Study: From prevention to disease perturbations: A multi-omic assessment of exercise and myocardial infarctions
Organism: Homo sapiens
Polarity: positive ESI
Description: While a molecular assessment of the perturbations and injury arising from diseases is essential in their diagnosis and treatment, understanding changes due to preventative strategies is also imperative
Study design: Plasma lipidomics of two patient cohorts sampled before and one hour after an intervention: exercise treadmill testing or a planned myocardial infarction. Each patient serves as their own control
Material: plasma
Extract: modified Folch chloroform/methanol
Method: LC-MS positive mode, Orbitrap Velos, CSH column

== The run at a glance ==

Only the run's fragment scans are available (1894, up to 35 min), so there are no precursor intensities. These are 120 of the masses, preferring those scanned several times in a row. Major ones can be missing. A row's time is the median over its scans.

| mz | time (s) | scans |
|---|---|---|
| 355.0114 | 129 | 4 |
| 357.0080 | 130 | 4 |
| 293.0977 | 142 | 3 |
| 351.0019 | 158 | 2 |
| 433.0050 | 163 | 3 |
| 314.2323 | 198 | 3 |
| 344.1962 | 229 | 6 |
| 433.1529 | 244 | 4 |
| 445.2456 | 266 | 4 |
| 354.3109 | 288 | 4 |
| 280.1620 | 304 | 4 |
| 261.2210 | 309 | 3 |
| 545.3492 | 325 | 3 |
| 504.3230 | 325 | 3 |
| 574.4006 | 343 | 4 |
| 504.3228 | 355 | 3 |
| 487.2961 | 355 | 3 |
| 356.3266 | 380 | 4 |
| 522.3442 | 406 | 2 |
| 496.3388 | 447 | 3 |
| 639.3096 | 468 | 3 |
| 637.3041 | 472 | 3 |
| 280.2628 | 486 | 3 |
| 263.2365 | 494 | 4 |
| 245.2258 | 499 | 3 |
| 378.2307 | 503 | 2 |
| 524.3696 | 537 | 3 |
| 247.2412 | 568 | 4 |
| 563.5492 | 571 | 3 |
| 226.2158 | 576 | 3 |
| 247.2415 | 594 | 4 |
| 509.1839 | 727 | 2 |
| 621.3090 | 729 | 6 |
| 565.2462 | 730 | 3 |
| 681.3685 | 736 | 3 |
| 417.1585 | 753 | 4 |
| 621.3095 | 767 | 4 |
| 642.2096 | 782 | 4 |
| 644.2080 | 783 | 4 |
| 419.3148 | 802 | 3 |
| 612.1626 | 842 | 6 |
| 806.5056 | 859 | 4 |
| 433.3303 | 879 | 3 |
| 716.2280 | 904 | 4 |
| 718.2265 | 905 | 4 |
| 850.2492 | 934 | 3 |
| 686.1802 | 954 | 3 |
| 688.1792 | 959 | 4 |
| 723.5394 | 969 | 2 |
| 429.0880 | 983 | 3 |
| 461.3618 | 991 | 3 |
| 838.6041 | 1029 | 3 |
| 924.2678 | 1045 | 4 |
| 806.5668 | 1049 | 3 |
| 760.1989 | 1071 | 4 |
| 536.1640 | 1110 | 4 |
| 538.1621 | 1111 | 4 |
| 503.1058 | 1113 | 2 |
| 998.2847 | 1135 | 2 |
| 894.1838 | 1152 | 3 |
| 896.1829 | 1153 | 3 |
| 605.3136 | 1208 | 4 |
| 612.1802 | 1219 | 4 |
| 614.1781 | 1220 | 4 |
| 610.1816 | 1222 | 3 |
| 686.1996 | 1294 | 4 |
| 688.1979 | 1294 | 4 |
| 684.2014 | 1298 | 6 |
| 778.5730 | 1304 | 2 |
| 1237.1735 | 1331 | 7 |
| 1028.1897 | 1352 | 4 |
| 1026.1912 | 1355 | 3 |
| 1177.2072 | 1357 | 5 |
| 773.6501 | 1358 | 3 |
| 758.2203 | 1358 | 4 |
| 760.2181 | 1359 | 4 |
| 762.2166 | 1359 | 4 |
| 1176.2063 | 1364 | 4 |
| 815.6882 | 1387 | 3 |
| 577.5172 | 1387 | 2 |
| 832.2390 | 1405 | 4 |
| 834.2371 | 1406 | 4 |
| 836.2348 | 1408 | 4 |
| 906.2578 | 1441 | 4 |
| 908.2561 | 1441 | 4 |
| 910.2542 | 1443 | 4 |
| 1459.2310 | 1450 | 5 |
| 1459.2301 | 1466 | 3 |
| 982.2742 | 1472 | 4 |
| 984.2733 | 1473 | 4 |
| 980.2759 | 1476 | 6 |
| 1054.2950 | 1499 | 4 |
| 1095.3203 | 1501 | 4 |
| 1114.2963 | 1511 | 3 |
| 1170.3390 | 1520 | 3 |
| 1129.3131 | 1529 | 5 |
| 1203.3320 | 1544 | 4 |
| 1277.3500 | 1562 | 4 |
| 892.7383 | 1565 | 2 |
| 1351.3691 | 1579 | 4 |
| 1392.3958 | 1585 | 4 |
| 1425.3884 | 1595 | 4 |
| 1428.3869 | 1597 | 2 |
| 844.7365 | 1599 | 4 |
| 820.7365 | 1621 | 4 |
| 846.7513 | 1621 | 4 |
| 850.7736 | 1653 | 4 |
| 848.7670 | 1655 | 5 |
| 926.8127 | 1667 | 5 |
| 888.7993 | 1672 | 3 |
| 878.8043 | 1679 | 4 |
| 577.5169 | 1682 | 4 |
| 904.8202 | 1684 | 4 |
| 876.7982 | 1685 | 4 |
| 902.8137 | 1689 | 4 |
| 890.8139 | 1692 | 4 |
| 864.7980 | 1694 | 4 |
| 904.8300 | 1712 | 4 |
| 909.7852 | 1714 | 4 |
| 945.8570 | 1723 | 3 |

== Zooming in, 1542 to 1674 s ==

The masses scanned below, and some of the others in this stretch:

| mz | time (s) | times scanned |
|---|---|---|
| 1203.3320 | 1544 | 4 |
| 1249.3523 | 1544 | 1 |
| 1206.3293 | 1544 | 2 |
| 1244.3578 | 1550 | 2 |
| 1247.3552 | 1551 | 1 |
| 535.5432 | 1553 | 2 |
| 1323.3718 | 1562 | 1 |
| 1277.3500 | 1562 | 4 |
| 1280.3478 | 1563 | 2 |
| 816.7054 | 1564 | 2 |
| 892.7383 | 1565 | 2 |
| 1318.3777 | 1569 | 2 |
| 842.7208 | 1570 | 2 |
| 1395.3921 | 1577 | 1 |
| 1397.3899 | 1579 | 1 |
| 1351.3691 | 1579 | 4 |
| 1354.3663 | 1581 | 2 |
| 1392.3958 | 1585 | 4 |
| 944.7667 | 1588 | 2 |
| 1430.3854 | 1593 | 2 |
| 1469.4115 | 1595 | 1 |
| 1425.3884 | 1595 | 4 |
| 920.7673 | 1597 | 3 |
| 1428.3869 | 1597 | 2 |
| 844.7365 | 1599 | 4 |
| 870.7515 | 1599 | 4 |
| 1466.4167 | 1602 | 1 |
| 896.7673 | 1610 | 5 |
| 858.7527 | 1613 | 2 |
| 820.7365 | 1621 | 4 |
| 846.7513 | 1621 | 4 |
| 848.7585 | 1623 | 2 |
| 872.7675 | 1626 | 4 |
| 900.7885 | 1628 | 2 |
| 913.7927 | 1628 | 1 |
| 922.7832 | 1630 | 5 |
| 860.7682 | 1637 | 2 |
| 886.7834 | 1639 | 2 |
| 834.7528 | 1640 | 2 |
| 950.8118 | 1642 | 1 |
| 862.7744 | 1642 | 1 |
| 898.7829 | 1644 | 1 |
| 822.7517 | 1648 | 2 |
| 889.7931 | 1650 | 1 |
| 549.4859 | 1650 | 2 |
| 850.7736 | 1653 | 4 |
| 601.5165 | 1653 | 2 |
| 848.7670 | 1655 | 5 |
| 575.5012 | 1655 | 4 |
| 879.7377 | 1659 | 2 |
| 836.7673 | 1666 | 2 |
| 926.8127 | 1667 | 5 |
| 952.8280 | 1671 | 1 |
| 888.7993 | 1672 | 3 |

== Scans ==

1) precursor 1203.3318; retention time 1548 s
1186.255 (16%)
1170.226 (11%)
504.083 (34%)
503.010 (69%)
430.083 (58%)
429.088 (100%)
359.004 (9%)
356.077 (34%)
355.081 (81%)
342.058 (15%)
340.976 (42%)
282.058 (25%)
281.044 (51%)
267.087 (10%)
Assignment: Likely siloxane background ion. This scan alone may not settle the call. Estimated probability 0.93.

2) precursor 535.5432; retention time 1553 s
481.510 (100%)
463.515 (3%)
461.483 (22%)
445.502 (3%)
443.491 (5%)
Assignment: Tentative composition C36H71O2+. This scan alone may not settle the call.

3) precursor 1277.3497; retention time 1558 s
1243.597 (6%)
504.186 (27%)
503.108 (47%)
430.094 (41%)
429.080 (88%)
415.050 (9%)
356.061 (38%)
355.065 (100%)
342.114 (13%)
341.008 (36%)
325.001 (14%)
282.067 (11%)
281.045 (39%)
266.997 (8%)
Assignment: Likely siloxane background ion. This scan alone may not settle the call. Estimated probability 0.93.

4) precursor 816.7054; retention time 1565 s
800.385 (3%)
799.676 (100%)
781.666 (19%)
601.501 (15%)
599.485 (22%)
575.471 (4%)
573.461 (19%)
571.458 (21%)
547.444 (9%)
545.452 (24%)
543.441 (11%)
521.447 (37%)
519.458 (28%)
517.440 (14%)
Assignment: Ion formula C51H94NO6+; adduct and structure open.

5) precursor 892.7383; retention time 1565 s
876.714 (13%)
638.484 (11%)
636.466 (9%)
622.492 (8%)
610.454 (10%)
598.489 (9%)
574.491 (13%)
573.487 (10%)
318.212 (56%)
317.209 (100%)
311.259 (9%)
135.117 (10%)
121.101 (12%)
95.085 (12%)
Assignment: Tentative composition C57H98NO6+. This scan alone may not settle the call.

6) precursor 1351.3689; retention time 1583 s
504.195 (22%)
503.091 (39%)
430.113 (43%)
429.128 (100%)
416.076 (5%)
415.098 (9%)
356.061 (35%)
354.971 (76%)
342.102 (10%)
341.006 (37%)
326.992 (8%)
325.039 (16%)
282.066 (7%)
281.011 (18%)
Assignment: Likely siloxane background ion. This scan alone may not settle the call. Estimated probability 0.93.

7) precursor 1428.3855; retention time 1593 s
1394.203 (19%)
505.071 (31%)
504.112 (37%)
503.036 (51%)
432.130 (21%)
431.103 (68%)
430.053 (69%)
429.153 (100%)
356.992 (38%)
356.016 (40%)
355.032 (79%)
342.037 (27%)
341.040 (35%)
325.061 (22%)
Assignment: Likely siloxane background ion. This scan alone may not settle the call. Estimated probability 0.93.

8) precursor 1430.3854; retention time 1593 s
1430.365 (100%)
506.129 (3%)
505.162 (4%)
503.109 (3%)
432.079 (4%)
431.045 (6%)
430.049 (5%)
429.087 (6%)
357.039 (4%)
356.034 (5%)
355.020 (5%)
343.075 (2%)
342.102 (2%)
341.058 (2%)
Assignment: Likely siloxane background ion. This scan alone may not settle the call. Estimated probability 0.93.

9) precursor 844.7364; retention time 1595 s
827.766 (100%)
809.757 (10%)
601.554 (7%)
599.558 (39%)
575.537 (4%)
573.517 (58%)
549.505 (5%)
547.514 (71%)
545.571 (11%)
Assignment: Ion formula C53H98NO6+; adduct and structure open. This scan alone may not settle the call.

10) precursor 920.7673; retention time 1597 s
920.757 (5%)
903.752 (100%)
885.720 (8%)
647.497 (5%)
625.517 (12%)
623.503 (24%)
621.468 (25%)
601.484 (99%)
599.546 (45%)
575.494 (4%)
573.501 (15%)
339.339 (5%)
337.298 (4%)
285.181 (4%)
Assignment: Tentative composition C59H102NO6+. Estimated probability 0.81. Likely class: Glycerolipids.
Peaks: 625.517: C41H69O4+ | 623.503: C41H67O4+ | 601.484: C38H65O5+ | 573.501: C41H65O+

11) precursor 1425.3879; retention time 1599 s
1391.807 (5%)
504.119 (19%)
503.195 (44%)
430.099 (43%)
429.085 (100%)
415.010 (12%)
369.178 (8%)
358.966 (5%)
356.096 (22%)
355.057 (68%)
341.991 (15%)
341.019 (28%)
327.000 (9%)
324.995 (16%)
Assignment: Likely siloxane background ion. This scan alone may not settle the call. Estimated probability 0.93.

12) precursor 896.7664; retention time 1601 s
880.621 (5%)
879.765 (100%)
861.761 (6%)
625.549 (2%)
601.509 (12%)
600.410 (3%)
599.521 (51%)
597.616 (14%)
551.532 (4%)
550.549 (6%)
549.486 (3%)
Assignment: Tentative composition C57H102NO6+. Estimated probability 0.74.
Peaks: 879.765: C57H101NO5+• | 601.509: C38H67NO4+• | 597.616: C39H81O3+

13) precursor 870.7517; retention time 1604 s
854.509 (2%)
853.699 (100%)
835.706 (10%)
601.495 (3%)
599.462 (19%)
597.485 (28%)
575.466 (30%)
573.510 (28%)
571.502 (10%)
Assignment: Ion formula C55H100NO6+; adduct and structure open. This scan alone may not settle the call.

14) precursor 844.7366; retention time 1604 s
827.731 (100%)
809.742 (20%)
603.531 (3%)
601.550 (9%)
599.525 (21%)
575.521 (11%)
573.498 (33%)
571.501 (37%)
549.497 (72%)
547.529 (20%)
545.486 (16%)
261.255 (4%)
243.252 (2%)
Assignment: Tentative composition C53H98NO6+.

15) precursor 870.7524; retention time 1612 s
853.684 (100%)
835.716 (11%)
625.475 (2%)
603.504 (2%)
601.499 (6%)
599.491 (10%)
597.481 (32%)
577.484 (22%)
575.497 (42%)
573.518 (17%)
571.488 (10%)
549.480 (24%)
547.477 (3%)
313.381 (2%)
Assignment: Tentative composition C55H100NO6+.

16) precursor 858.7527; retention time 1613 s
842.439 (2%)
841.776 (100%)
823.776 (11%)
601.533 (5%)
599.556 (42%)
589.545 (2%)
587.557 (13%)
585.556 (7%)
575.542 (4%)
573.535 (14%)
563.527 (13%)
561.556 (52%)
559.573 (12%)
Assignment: Tentative composition C54H100NO6+.

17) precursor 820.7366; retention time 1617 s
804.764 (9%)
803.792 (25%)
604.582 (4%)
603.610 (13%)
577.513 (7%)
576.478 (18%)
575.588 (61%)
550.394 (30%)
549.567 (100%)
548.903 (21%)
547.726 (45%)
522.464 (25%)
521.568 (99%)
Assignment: Tentative composition C51H98NO6+.

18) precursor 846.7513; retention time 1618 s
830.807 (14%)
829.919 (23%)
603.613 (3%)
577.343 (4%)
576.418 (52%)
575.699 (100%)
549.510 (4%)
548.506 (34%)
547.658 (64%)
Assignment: Ion formula C53H100NO6+; adduct and structure open. This scan alone may not settle the call.

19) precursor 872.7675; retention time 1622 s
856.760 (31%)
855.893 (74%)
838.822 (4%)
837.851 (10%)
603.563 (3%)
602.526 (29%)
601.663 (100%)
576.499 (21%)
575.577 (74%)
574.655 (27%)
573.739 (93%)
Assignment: Tentative composition C55H102NO6+.

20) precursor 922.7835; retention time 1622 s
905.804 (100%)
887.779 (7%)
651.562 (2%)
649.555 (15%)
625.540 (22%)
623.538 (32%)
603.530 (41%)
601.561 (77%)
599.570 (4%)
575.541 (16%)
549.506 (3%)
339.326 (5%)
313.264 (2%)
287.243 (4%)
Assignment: Ion formula C59H104NO6+; adduct and structure open. Estimated probability 0.92. Likely class: Glycerolipids.
Peaks: 649.555: C44H73O3+ | 625.540: C38H73O6+ | 623.538: C42H71O3+ | 575.541: C38H71O3+ | 339.326: C22H43O2+

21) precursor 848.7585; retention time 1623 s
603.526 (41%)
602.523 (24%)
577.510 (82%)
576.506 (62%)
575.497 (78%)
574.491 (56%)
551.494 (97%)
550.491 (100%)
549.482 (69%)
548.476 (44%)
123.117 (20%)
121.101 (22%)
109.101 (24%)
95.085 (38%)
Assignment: Ion formula C53H100NO6+; adduct and structure open. What was isolated is the M+2 isotope of that ion.

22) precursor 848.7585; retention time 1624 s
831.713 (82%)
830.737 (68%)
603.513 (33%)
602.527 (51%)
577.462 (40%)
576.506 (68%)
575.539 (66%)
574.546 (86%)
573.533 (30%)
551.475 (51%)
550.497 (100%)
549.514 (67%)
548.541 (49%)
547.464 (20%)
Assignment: Tentative composition C53H100NO6+. What was isolated is the M+2 isotope of that ion. Estimated probability 0.89.

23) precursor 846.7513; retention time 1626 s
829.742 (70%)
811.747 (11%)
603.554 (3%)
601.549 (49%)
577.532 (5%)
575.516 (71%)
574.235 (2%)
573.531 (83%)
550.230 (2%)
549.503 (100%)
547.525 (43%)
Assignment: Ion formula C53H100NO6+; adduct and structure open. This scan alone may not settle the call. Much of the strong signal is not assigned to this ion.

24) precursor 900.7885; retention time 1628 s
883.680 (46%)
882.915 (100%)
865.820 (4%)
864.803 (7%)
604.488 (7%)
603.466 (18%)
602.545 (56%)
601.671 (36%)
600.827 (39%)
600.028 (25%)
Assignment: Tentative composition C57H104NO6+. What was isolated is the M+2 isotope of that ion.

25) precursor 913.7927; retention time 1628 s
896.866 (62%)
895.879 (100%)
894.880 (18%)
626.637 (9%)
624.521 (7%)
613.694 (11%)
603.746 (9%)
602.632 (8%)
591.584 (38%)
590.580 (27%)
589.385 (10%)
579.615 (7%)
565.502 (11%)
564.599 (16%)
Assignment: Tentative composition C57H105N2O6+. This ion alone may not settle the call.

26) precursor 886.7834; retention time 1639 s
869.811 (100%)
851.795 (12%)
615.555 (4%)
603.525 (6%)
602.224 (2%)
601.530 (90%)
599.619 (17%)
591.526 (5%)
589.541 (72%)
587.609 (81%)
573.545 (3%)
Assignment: Ion formula C56H104NO6+; adduct and structure open.

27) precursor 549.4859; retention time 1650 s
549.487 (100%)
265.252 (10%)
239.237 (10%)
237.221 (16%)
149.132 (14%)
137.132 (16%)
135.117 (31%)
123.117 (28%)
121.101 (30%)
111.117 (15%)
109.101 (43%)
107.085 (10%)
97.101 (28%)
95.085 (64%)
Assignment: Ion formula C35H65O4+; adduct and structure open. Estimated probability 0.99. Likely class: Glycerolipids.
Peaks: 549.487: precursor | 265.252: C18H33O+ | 239.237: C16H31O+ | 237.221: C16H29O+ | 149.132: C11H17+ | 137.132: C10H17+ | 135.117: C10H15+ | 123.117: C9H15+ | 121.101: C9H13+ | 111.117: C8H15+ | 109.101: C8H13+ | 107.085: C8H11+ | 97.101: C7H13+ | 95.085: C7H11+

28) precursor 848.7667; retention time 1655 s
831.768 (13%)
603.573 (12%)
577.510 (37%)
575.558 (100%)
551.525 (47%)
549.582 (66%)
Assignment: Ion formula C53H102NO6+; adduct and structure open. Estimated probability 0.98. Likely class: Glycerolipids. This scan alone may not settle the call.
Peaks: 831.768: C53H101NO5+• | 603.573: C40H75O3+

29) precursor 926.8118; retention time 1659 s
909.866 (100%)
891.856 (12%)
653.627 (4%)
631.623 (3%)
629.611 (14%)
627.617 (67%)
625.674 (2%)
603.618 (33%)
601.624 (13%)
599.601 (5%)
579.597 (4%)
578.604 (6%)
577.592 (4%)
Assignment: Ion formula C59H108NO6+; adduct and structure open. This scan alone may not settle the call.

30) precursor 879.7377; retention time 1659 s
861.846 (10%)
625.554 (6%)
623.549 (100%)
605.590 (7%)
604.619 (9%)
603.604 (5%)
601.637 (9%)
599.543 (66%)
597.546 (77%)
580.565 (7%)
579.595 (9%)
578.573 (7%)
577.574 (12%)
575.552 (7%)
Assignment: Ion formula C55H100NaO6+; adduct and structure open. This scan alone may not settle the call.

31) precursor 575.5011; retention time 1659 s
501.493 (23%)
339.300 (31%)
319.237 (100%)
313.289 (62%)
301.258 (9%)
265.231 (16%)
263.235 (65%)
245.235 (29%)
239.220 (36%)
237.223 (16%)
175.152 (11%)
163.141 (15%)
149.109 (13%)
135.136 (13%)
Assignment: Ion formula C37H67O4+; adduct and structure open. This scan alone may not settle the call.

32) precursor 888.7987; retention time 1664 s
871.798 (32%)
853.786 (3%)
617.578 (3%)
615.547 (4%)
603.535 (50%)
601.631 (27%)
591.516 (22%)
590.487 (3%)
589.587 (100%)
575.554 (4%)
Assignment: Ion formula C56H106NO6+; adduct and structure open. This scan alone may not settle the call.

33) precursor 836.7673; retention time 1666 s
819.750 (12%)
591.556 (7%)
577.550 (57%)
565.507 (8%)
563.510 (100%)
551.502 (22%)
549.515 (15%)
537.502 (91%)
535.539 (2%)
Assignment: Ion formula C52H102NO6+; adduct and structure open. This scan alone may not settle the call.

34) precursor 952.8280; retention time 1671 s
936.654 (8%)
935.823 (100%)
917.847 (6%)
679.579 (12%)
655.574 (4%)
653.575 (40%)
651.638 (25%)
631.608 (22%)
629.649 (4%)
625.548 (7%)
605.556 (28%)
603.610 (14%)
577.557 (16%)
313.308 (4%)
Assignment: Tentative composition C61H110NO6+.

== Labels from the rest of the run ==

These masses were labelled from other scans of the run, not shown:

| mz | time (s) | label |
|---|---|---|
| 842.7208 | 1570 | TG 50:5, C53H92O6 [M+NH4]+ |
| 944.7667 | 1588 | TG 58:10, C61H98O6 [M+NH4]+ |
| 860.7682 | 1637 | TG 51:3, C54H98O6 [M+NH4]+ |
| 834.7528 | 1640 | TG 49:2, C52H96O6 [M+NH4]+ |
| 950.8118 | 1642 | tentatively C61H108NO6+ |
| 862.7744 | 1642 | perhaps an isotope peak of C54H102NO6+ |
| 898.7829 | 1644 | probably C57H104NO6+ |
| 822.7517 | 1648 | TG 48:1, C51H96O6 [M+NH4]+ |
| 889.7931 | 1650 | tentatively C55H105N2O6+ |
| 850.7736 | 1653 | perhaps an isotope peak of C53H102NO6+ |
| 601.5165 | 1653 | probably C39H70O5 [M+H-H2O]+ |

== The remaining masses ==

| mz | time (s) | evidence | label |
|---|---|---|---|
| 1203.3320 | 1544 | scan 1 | probably a siloxane background ion |
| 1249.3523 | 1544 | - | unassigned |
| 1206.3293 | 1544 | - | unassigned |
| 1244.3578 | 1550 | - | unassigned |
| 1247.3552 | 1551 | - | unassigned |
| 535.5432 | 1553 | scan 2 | tentatively C36H71O2+ |
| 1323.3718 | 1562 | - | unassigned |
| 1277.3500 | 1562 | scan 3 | probably a siloxane background ion |
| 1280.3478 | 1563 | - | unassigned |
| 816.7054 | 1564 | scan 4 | probably C51H94NO6+ |
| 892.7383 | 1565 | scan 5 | tentatively C57H98NO6+ |
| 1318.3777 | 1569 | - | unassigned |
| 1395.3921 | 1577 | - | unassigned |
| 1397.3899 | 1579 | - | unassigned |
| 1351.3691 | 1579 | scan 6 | probably a siloxane background ion |
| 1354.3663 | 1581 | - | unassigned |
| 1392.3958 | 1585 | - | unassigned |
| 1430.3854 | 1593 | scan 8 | probably a siloxane background ion |
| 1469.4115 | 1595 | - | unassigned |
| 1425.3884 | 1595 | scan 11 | probably a siloxane background ion |
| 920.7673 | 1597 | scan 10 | tentatively C59H102NO6+ |
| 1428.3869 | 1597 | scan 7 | probably a siloxane background ion |
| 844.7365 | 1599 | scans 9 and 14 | probably C53H98NO6+ |
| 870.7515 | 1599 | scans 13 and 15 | probably C55H100NO6+ |
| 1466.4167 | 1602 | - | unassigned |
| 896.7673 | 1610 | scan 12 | tentatively C57H102NO6+ |
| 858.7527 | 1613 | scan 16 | tentatively C54H100NO6+ |
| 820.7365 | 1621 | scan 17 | tentatively C51H98NO6+ |
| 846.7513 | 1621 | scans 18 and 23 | probably C53H100NO6+ |
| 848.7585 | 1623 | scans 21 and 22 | perhaps an isotope peak of C53H100NO6+ |
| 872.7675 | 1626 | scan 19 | tentatively C55H102NO6+ |
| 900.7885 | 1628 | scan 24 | perhaps an isotope peak of C57H104NO6+ |
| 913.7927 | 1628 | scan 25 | tentatively C57H105N2O6+ |
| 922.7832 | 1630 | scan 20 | C59H104NO6+ |
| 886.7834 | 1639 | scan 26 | probably C56H104NO6+ |
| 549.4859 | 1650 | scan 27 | C35H65O4+ |
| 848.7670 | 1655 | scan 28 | probably C53H102NO6+ |
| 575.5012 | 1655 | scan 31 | probably C37H67O4+ |
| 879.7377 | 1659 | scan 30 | probably C55H100NaO6+ |
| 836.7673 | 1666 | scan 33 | probably C52H102NO6+ |
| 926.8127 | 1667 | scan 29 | probably C59H108NO6+ |
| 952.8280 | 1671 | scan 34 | tentatively C61H110NO6+ |
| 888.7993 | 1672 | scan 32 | probably C56H106NO6+ |